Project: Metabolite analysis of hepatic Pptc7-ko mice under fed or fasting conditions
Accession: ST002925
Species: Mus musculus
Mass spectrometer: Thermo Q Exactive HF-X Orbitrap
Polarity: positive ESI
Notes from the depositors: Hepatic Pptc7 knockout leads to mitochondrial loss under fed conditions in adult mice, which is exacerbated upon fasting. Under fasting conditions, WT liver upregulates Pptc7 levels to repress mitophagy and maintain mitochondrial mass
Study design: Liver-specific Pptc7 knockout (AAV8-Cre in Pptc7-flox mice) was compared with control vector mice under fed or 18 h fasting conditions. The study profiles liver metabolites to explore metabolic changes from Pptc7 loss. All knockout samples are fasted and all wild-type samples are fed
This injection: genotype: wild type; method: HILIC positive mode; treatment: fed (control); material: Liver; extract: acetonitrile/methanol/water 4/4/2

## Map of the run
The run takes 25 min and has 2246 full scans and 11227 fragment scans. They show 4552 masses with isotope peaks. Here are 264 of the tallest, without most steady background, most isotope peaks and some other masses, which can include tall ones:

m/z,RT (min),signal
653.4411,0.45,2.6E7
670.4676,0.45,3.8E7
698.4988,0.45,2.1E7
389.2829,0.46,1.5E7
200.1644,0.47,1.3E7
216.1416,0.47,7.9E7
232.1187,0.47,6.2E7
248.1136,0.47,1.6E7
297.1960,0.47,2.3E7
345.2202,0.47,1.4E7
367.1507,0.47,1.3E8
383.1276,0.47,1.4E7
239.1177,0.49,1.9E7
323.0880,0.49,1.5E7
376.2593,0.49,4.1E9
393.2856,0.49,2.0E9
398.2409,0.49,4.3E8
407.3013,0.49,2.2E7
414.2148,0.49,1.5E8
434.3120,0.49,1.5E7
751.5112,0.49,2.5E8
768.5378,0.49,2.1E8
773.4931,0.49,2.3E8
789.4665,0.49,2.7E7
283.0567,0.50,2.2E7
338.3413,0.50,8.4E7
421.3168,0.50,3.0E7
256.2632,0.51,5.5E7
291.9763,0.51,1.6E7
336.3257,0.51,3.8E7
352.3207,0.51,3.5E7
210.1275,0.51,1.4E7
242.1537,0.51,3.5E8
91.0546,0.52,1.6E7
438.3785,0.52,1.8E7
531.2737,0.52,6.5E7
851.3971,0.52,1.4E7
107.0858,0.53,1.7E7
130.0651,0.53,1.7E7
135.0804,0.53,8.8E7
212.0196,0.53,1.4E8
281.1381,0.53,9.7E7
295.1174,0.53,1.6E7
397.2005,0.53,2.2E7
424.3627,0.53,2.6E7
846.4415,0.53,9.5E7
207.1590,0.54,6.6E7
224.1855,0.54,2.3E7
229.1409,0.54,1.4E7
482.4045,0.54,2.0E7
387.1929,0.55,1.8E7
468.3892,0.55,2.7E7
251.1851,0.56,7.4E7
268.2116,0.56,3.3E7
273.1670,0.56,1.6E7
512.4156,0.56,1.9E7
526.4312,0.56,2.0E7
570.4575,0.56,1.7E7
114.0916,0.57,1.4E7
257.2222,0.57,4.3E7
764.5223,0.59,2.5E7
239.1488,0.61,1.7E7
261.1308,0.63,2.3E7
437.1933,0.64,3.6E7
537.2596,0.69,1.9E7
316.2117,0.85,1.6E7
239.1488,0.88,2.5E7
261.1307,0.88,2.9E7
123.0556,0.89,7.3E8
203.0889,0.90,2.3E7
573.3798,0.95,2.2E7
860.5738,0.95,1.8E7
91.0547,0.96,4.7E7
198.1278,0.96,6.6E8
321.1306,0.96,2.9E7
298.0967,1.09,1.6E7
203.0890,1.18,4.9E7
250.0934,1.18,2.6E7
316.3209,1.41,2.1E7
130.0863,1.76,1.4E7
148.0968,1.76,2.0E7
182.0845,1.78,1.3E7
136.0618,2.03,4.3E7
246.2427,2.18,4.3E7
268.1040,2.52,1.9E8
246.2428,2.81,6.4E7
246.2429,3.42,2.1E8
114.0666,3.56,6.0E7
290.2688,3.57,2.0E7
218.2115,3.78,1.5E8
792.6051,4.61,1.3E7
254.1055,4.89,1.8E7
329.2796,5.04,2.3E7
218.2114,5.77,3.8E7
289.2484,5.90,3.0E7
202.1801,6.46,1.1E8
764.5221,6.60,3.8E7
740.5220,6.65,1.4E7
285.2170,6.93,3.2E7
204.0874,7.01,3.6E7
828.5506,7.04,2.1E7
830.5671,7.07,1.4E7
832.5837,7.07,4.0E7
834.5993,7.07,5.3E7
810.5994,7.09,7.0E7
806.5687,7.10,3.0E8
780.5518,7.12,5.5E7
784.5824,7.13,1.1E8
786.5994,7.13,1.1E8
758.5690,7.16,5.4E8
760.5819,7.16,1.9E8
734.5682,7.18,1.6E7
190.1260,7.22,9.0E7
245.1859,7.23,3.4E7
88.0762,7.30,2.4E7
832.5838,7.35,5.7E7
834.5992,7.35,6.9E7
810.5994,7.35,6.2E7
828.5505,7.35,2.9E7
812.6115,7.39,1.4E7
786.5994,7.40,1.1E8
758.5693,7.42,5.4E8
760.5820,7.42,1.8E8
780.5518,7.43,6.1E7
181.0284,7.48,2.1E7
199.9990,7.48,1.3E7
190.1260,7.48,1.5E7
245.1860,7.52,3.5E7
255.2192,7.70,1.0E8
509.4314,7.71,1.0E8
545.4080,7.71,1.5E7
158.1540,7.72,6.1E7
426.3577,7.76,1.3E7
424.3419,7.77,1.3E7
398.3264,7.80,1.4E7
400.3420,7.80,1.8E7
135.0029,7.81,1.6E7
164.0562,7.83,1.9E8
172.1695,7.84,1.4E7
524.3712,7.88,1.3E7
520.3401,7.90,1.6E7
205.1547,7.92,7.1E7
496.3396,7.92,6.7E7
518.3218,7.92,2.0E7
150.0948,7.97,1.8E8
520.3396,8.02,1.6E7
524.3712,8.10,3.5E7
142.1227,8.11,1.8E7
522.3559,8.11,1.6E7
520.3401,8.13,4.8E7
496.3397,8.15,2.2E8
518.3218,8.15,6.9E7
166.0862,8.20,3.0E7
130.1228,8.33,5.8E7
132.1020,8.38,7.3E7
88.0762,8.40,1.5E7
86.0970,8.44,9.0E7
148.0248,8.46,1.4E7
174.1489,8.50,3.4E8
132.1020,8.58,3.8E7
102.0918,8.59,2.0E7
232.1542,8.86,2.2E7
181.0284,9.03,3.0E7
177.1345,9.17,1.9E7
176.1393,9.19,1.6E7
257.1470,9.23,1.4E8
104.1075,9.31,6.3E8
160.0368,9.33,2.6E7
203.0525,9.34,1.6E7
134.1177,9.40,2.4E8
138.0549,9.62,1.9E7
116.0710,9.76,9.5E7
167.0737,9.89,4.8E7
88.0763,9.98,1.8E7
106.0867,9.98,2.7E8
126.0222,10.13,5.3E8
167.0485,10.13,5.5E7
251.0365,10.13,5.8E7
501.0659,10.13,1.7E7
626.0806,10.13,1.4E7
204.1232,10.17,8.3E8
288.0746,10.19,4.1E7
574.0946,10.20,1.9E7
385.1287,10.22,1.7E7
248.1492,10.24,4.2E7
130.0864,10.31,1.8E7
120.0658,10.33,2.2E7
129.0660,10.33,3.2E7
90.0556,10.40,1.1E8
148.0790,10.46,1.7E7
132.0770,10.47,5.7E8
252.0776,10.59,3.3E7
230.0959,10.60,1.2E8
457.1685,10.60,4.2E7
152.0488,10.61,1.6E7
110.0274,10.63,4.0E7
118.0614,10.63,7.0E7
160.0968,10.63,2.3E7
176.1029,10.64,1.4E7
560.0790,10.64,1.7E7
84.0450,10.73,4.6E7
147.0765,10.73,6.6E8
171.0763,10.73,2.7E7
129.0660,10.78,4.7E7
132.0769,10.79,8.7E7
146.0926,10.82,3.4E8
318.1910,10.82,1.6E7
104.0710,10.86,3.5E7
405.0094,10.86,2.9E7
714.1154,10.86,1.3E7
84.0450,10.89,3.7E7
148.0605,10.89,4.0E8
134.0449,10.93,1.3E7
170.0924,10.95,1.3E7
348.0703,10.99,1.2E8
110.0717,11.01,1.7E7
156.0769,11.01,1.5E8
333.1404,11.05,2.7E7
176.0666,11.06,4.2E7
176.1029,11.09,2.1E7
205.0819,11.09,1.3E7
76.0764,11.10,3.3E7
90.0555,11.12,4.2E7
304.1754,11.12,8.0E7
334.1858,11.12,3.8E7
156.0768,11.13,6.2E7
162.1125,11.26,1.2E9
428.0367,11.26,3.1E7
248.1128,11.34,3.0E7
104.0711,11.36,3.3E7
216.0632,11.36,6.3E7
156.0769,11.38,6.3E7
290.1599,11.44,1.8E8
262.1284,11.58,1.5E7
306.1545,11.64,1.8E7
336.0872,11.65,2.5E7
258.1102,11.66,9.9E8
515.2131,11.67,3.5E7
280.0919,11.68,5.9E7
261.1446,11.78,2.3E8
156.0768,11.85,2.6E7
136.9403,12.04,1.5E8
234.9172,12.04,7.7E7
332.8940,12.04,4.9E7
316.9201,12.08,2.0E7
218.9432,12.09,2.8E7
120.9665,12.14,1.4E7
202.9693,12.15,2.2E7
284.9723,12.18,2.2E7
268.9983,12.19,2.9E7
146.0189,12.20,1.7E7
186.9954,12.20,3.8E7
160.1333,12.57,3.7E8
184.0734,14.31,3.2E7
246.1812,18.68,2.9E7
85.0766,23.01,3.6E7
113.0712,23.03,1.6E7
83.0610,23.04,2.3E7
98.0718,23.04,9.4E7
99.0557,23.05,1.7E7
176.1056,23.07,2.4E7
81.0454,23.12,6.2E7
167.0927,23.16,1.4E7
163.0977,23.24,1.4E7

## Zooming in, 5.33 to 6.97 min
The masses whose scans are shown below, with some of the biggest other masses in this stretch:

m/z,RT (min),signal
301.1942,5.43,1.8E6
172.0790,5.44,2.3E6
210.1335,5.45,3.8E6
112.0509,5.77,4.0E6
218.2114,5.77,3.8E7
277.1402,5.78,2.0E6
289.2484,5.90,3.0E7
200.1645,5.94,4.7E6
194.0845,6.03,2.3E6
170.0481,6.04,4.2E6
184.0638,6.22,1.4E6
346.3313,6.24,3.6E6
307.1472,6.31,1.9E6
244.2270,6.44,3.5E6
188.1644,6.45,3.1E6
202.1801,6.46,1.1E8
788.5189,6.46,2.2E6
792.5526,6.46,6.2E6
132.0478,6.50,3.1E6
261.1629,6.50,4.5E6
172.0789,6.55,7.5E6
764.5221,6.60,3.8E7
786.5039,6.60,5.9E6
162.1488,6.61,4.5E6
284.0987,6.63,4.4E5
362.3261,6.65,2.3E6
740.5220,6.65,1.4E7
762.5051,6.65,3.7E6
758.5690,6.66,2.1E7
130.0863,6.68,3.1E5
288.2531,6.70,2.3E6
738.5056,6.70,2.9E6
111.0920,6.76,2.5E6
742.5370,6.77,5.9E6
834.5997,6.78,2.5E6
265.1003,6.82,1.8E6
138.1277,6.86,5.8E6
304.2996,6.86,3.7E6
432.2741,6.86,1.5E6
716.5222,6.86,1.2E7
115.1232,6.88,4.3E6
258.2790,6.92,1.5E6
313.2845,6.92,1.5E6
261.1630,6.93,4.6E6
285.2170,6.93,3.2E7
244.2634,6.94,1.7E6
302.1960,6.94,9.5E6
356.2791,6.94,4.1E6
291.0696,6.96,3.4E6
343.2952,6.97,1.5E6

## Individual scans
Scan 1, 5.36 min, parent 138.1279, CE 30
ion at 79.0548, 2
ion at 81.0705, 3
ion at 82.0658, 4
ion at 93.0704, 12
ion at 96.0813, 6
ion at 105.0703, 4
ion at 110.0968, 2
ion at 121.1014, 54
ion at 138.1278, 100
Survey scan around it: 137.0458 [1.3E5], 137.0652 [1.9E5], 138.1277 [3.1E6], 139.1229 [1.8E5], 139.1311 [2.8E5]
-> Ion formula C9H16N+; adduct and structure open. Confidence 1.00.
Peak assignments: 79.0548: C6H7+ | 81.0705: C6H9+ | 82.0658: C5H8N+ | 93.0704: C7H9+ | 96.0813: C6H10N+ | 121.1014: C9H13+ | 138.1278: precursor

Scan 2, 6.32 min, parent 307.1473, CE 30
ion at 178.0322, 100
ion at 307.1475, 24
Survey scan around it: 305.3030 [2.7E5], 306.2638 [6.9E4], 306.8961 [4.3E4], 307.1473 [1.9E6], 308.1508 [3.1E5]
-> Ion C16H23N2O2S+, likely [M+H]+ of C16H22N2O2S; structure open. Confidence 0.71.
Peak assignments: 178.0322: C9H8NOS+ | 307.1475: precursor

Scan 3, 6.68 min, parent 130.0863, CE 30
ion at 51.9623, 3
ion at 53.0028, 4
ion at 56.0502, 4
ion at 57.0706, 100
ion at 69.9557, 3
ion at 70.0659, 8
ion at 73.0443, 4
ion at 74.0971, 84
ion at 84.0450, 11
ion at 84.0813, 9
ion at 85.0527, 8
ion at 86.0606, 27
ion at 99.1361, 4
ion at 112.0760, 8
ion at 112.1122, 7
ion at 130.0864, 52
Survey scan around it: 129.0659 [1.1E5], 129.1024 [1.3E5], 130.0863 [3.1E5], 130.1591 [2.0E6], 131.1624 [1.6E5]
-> Ion C6H12NO2+, likely [M+H]+ of C6H11NO2; structure open. Confidence 0.91.
Peak assignments: 56.0502: C3H6N+ | 57.0706: C4H9+ | 70.0659: C4H8N+ | 74.0971: C4H12N+ | 84.0450: C4H6NO+ | 84.0813: C5H10N+ | 86.0606: C4H8NO+ | 112.0760: C6H10NO+ | 130.0864: precursor
Candidates for C6H11NO2 [M+H]+, with the chance of each: Pipecolic acid, O=C(O)C1CCCCN1 20% | N-(2-methylpropyl)-2-oxoacetamide, CC(C)CNC(=O)C=O 4% | other 76%

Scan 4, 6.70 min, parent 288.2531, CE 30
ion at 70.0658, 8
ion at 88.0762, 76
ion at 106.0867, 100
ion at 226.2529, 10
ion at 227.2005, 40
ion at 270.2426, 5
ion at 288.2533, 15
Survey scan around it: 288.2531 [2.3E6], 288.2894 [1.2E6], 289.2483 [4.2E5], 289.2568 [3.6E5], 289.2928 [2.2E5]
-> [M+H]+ of Lauryl diethanolamide (C16H33NO3); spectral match. CCCCCCCCCCCC(=O)N(CCO)CCO Branching and double-bond position are not determined by this spectrum.
Peak assignments: 70.0658: C4H8N+ | 88.0762: C4H10NO+ | 106.0867: C4H12NO2+ | 227.2005: C14H27O2+ | 270.2426: C16H32NO2+ | 288.2533: precursor

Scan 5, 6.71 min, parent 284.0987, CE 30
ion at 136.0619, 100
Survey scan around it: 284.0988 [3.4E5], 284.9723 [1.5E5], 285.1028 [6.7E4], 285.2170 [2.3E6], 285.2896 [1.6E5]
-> Ion C10H14N5O5+, likely [M+H]+ of C10H13N5O5; structure open. Confidence 0.99. Likely class: Purine nucleosides.
Peak assignments: 136.0619: C5H6N5+

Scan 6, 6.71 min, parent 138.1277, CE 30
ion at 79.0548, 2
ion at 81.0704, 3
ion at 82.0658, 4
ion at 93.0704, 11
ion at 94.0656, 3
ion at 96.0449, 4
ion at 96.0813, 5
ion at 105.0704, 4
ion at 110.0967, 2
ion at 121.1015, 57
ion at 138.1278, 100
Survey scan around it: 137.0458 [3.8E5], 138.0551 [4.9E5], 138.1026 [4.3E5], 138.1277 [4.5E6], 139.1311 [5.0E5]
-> Ion formula C9H16N+; adduct and structure open. Confidence 1.00.
Peak assignments: 81.0704: C6H9+ | 82.0658: C5H8N+ | 93.0704: C7H9+ | 94.0656: C6H8N+ | 96.0813: C6H10N+ | 121.1015: C9H13+ | 138.1278: precursor

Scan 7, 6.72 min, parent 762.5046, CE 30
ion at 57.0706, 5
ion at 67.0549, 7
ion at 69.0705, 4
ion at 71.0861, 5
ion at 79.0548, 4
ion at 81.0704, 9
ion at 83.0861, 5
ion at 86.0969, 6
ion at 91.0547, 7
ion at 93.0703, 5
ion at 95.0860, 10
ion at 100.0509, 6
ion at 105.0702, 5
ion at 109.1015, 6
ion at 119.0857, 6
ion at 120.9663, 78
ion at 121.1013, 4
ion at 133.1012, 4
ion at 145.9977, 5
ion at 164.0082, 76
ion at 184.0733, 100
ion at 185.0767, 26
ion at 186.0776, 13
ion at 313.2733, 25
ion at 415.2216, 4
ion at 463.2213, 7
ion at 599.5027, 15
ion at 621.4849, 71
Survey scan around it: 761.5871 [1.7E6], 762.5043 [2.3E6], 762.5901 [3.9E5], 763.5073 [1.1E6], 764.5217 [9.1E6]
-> Ion formula C41H74NNaO8P+; adduct and structure open. Confidence 0.98. Likely class: Glycerophospholipids. This ion alone may not settle the call.
Peak assignments: 57.0706: C4H9+ | 67.0549: C5H7+ | 71.0861: C5H11+ | 81.0704: C6H9+ | 83.0861: C6H11+ | 86.0969: C5H12N+ | 91.0547: C7H7+ | 93.0703: C7H9+ | 95.0860: C7H11+ | 105.0702: C8H9+ | 109.1015: C8H13+ | 119.0857: C9H11+ | 133.1012: C10H13+ | 145.9977: C2H6NNaO3P+ | 164.0082: C2H8NNaO4P+ | 599.5027: C37H68NaO4+ | 621.4849: C39H66NaO4+

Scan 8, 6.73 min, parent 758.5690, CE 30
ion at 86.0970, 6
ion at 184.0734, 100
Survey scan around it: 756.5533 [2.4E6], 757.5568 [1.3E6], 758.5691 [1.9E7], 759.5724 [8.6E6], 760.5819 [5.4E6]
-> [M+H]+ of PC 34:2, C42H80NO8P. Confidence 0.99.
Peak assignments: 86.0970: C5H12N+ | 184.0734: C5H15NO4P+

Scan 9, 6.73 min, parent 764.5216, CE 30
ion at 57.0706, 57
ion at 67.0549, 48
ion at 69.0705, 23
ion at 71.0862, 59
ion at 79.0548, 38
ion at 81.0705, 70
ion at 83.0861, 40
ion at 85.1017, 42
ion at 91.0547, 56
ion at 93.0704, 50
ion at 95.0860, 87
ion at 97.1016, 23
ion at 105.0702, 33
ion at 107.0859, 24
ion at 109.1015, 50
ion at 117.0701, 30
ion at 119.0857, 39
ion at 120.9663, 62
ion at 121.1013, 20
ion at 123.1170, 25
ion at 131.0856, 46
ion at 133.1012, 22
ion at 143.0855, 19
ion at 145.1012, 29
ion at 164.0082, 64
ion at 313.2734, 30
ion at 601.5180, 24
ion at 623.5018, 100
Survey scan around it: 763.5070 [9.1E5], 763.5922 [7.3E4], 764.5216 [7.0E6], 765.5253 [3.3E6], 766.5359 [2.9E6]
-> phosphatidylethanolamine; PE 38:6; C43H74NO8P; [M+H]+.
Peak assignments: 57.0706: C4H9+ | 67.0549: C5H7+ | 69.0705: C5H9+ | 71.0862: C5H11+ | 79.0548: C6H7+ | 81.0705: C6H9+ | 83.0861: C6H11+ | 85.1017: C6H13+ | 91.0547: C7H7+ | 93.0704: C7H9+ | 95.0860: C7H11+ | 97.1016: C7H13+ | 105.0702: C8H9+ | 107.0859: C8H11+ | 109.1015: C8H13+ | 117.0701: C9H9+ | 119.0857: C9H11+ | 121.1013: C9H13+ | 123.1170: C9H15+ | 131.0856: C10H11+ | 133.1012: C10H13+ | 143.0855: C11H11+ | 145.1012: C11H13+

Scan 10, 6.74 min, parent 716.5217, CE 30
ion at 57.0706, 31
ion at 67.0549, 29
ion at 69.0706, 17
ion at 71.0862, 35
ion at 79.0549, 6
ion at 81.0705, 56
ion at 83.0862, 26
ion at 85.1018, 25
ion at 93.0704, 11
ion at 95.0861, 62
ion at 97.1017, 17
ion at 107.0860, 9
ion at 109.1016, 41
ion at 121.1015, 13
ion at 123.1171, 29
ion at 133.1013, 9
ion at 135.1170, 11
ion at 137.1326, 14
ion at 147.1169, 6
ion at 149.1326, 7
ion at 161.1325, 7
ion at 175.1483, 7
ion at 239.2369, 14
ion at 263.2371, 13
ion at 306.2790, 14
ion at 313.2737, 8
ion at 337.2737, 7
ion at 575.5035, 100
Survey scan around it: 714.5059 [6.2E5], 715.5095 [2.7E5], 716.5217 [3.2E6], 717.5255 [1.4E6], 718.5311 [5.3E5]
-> Lipid: PE 34:2 (C39H74NO8P, [M+H]+). Sum composition; the individual chains are not resolved.
Peak assignments: 57.0706: C4H9+ | 67.0549: C5H7+ | 69.0706: C5H9+ | 71.0862: C5H11+ | 79.0549: C6H7+ | 81.0705: C6H9+ | 83.0862: C6H11+ | 85.1018: C6H13+ | 93.0704: C7H9+ | 95.0861: C7H11+ | 97.1017: C7H13+ | 107.0860: C8H11+ | 109.1016: C8H13+ | 121.1015: C9H13+ | 123.1171: C9H15+ | 133.1013: C10H13+ | 135.1170: C10H15+ | 137.1326: C10H17+ | 147.1169: C11H15+ | 149.1326: C11H17+ | 161.1325: C12H17+ | 175.1483: C13H19+ | 239.2369: C16H31O+ | 263.2371: C18H31O+ | 306.2790: C20H36NO+ | 313.2737: C19H37O3+ | 337.2737: C21H37O3+ | 575.5035: C37H67O4+

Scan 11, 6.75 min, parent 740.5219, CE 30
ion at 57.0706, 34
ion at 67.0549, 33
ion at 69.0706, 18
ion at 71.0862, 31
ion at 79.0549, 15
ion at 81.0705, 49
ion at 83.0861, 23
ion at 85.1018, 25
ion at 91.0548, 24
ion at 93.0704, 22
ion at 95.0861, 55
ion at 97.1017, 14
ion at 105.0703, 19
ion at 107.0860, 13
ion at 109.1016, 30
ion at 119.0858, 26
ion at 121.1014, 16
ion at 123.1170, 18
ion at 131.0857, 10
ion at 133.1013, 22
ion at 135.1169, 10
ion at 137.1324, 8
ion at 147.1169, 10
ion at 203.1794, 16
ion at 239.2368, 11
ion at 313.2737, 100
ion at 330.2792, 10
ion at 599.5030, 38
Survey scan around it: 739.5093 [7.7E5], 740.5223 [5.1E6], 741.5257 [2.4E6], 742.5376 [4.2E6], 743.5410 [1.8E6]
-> Level 3: PE 36:4 | C41H74NO8P | [M+H]+.
Peak assignments: 57.0706: C4H9+ | 67.0549: C5H7+ | 69.0706: C5H9+ | 71.0862: C5H11+ | 79.0549: C6H7+ | 81.0705: C6H9+ | 83.0861: C6H11+ | 85.1018: C6H13+ | 91.0548: C7H7+ | 93.0704: C7H9+ | 95.0861: C7H11+ | 97.1017: C7H13+ | 105.0703: C8H9+ | 107.0860: C8H11+ | 109.1016: C8H13+ | 119.0858: C9H11+ | 121.1014: C9H13+ | 123.1170: C9H15+ | 131.0857: C10H11+ | 133.1013: C10H13+ | 135.1169: C10H15+ | 137.1324: C10H17+ | 147.1169: C11H15+ | 203.1794: C15H23+ | 239.2368: C16H31O+ | 313.2737: C19H37O3+ | 330.2792: C22H36NO+ | 599.5030: C39H67O4+

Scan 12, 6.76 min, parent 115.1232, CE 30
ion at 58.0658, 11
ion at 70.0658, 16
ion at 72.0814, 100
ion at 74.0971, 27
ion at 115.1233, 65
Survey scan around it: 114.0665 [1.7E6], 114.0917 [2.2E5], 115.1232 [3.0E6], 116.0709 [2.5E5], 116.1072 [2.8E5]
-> Ion C6H15N2+, likely [M+H]+ of C6H14N2; structure open. Confidence 0.93.
Peak assignments: 58.0658: C3H8N+ | 70.0658: C4H8N+ | 72.0814: C4H10N+ | 74.0971: C4H12N+ | 115.1233: precursor

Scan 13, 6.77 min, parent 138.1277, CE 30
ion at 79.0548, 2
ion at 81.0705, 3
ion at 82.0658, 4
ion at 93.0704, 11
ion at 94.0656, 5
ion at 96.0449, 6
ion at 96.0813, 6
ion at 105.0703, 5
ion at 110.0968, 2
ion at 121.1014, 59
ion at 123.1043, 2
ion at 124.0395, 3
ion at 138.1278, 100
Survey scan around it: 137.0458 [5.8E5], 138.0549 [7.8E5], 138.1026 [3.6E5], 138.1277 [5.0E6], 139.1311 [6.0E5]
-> Ion formula C9H16N+; adduct and structure open. Confidence 1.00.
Peak assignments: 81.0705: C6H9+ | 82.0658: C5H8N+ | 93.0704: C7H9+ | 94.0656: C6H8N+ | 96.0813: C6H10N+ | 121.1014: C9H13+ | 138.1278: precursor

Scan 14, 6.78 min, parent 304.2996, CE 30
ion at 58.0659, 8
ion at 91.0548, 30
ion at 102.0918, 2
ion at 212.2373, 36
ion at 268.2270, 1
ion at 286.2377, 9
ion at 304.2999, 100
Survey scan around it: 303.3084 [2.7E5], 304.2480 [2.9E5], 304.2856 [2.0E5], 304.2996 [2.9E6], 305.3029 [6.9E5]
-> Benzododecinium, CCCCCCCCCCCC[N+](C)(C)Cc1ccccc1 or a close isomer (C21H38N, [M]+). Confidence 0.93. Likely class: Benzene and substituted derivatives.
Peak assignments: 58.0659: C3H8N+ | 91.0548: C7H7+ | 212.2373: C14H30N+ | 304.2999: precursor
Candidates for C21H38N [M]+, with the chance of each: Benzododecinium, CCCCCCCCCCCC[N+](C)(C)Cc1ccccc1 47% | other 53%

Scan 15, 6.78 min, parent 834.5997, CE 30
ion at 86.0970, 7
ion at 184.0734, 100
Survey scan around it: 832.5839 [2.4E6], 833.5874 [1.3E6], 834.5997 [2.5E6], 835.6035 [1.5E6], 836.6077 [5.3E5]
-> Level 3: PC 40:6 | C48H84NO8P | [M+H]+.
Peak assignments: 86.0970: C5H12N+ | 184.0734: C5H15NO4P+

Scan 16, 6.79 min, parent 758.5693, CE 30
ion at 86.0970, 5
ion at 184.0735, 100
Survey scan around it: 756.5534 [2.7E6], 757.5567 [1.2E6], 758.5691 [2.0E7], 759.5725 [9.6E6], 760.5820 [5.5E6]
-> [M+H]+ of PC 34:2, C42H80NO8P. Confidence 0.99.
Peak assignments: 86.0970: C5H12N+ | 184.0735: C5H15NO4P+

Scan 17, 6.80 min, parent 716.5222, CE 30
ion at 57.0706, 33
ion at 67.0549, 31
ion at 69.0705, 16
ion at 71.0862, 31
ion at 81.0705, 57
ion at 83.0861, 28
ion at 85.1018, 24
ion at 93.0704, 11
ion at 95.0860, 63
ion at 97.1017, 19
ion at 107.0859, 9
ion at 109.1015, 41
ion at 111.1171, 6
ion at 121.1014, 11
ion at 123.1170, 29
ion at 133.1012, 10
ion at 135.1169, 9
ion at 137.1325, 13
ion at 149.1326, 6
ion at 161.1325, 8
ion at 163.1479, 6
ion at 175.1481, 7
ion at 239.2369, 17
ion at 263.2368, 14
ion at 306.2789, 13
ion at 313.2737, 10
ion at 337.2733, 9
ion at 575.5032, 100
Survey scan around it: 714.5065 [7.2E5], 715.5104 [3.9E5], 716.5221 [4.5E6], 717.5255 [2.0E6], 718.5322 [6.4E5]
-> PE 34:2, C39H74NO8P, [M+H]+; phosphatidylethanolamine by its class-specific fragments.
Peak assignments: 57.0706: C4H9+ | 67.0549: C5H7+ | 69.0705: C5H9+ | 71.0862: C5H11+ | 81.0705: C6H9+ | 83.0861: C6H11+ | 85.1018: C6H13+ | 93.0704: C7H9+ | 95.0860: C7H11+ | 97.1017: C7H13+ | 107.0859: C8H11+ | 109.1015: C8H13+ | 111.1171: C8H15+ | 121.1014: C9H13+ | 123.1170: C9H15+ | 133.1012: C10H13+ | 135.1169: C10H15+ | 137.1325: C10H17+ | 149.1326: C11H17+ | 161.1325: C12H17+ | 163.1479: C12H19+ | 175.1481: C13H19+ | 239.2369: C16H31O+ | 263.2368: C18H31O+ | 306.2789: C20H36NO+ | 313.2737: C19H37O3+ | 575.5032: C37H67O4+

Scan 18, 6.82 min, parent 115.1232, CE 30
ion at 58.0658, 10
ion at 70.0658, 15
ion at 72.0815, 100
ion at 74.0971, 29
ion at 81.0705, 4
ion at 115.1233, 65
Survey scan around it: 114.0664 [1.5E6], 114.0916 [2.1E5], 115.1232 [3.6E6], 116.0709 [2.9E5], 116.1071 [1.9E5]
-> Ion C6H15N2+, likely [M+H]+ of C6H14N2; structure open. Confidence 0.93.
Peak assignments: 58.0658: C3H8N+ | 70.0658: C4H8N+ | 72.0815: C4H10N+ | 74.0971: C4H12N+ | 115.1233: precursor

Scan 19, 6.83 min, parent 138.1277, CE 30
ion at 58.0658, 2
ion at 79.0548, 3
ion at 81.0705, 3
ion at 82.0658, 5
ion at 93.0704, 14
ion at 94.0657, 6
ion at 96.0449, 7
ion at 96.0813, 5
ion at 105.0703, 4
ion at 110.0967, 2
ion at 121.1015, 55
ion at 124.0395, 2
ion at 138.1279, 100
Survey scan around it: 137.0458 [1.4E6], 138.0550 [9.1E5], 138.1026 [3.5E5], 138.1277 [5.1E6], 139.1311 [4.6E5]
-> Ion formula C9H16N+; adduct and structure open. Confidence 1.00.
Peak assignments: 79.0548: C6H7+ | 81.0705: C6H9+ | 82.0658: C5H8N+ | 93.0704: C7H9+ | 94.0657: C6H8N+ | 96.0813: C6H10N+ | 121.1015: C9H13+ | 138.1279: precursor

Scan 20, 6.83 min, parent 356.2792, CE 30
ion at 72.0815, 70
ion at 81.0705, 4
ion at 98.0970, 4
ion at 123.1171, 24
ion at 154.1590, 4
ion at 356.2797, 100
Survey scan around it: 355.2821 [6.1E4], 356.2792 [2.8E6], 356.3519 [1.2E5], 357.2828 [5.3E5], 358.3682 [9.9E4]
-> Ion C20H38NO4+, likely [M+H]+ of C20H37NO4; structure open. Confidence 1.00. Likely class: Fatty Acyls.
Peak assignments: 72.0815: C4H10N+ | 81.0705: C6H9+ | 98.0970: C6H12N+ | 123.1171: C9H15+ | 154.1590: C10H20N+ | 356.2797: precursor
Candidates for C20H37NO4 [M+H]+, with the chance of each: CN1C(C)(C)CC(OC(=O)CCCCCCCCC(=O)O)CC1(C)C 48% | CN1CCC(OC(=O)CCCCCCCCC(=O)O)C(C)(C)C1(C)C 10% | CN1CC(C)(C)C(OC(=O)CCCCCCCCC(=O)O)CC1(C)C 4% | other 38%

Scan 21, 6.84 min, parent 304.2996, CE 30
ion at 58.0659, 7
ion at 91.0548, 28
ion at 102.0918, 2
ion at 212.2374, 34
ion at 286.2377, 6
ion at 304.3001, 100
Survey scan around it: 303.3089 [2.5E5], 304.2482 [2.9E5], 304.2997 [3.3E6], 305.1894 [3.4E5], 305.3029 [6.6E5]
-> Benzododecinium, CCCCCCCCCCCC[N+](C)(C)Cc1ccccc1 or a close isomer (C21H38N, [M]+). Confidence 0.93. Likely class: Benzene and substituted derivatives.
Peak assignments: 58.0659: C3H8N+ | 91.0548: C7H7+ | 212.2374: C14H30N+ | 304.3001: precursor
Candidates for C21H38N [M]+, with the chance of each: Benzododecinium, CCCCCCCCCCCC[N+](C)(C)Cc1ccccc1 47% | other 53%

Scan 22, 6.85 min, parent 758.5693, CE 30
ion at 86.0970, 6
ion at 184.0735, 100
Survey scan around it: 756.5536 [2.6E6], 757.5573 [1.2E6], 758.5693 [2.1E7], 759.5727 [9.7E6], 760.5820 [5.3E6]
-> [M+H]+ of PC 34:2, C42H80NO8P. Confidence 0.99.
Peak assignments: 86.0970: C5H12N+ | 184.0735: C5H15NO4P+

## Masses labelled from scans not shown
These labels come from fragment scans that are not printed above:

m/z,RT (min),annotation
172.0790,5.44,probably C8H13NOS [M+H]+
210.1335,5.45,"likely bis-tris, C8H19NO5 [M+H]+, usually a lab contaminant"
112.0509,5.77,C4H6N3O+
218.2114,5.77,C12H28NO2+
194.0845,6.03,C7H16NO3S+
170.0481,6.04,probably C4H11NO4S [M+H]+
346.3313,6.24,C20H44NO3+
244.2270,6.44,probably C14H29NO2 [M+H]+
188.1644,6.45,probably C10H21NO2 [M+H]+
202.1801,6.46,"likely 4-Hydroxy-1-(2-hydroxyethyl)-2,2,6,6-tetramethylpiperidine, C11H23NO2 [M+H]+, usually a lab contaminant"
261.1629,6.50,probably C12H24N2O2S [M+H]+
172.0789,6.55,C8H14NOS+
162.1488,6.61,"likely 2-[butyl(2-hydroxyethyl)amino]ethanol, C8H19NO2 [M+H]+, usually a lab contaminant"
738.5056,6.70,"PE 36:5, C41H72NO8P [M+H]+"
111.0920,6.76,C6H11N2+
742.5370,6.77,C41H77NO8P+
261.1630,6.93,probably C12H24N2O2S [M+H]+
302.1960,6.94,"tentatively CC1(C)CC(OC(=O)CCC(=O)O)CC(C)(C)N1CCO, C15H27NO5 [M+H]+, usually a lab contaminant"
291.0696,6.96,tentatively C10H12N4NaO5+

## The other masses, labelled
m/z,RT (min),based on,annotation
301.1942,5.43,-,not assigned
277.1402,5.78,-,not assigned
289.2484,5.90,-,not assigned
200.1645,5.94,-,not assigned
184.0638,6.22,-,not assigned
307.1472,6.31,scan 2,probably C16H22N2O2S [M+H]+
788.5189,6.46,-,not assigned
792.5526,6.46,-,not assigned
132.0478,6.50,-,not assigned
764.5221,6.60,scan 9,"PE 38:6, C43H74NO8P [M+H]+"
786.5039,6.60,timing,probably [M+Na]+ of the molecule that gives 764.5221 (PE 38:6)
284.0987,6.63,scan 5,probably C10H13N5O5 [M+H]+
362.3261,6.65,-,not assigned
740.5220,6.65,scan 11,"PE 36:4, C41H74NO8P [M+H]+"
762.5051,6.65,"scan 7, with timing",probably [M+Na]+ of the molecule that gives 740.5220 (PE 36:4)
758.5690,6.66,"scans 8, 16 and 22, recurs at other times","PC 34:2, C42H80NO8P [M+H]+ (perhaps background, or a peak's tail)"
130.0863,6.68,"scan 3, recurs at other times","probably C6H11NO2 [M+H]+ (perhaps background, or a peak's tail)"
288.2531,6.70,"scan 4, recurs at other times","putatively Lauryl diethanolamide or an isomer, C16H33NO3 [M+H]+, usually a lab contaminant (perhaps background, or a peak's tail)"
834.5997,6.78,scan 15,"PC 40:6, C48H84NO8P [M+H]+"
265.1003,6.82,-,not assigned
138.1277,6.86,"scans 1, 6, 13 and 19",C9H16N+
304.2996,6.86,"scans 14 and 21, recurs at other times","Benzododecinium or an isomer, C21H38N [M]+, usually a lab contaminant (perhaps background, or a peak's tail)"
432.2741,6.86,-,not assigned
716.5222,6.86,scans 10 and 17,"PE 34:2, C39H74NO8P [M+H]+"
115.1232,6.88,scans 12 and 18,probably C6H14N2 [M+H]+
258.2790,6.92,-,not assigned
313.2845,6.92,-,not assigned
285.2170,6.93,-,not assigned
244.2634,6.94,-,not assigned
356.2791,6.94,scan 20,probably C20H37NO4 [M+H]+
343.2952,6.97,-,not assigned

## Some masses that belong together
- At 6.60 min, 2 masses probably come from one molecule, PE 38:6 (C43H74NO8P): 764.5221 [M+H]+ and 786.5039 [M+Na]+.
- At 6.65 min, 2 masses probably come from one molecule, PE 36:4 (C41H74NO8P): 740.5220 [M+H]+ and 762.5051 [M+Na]+.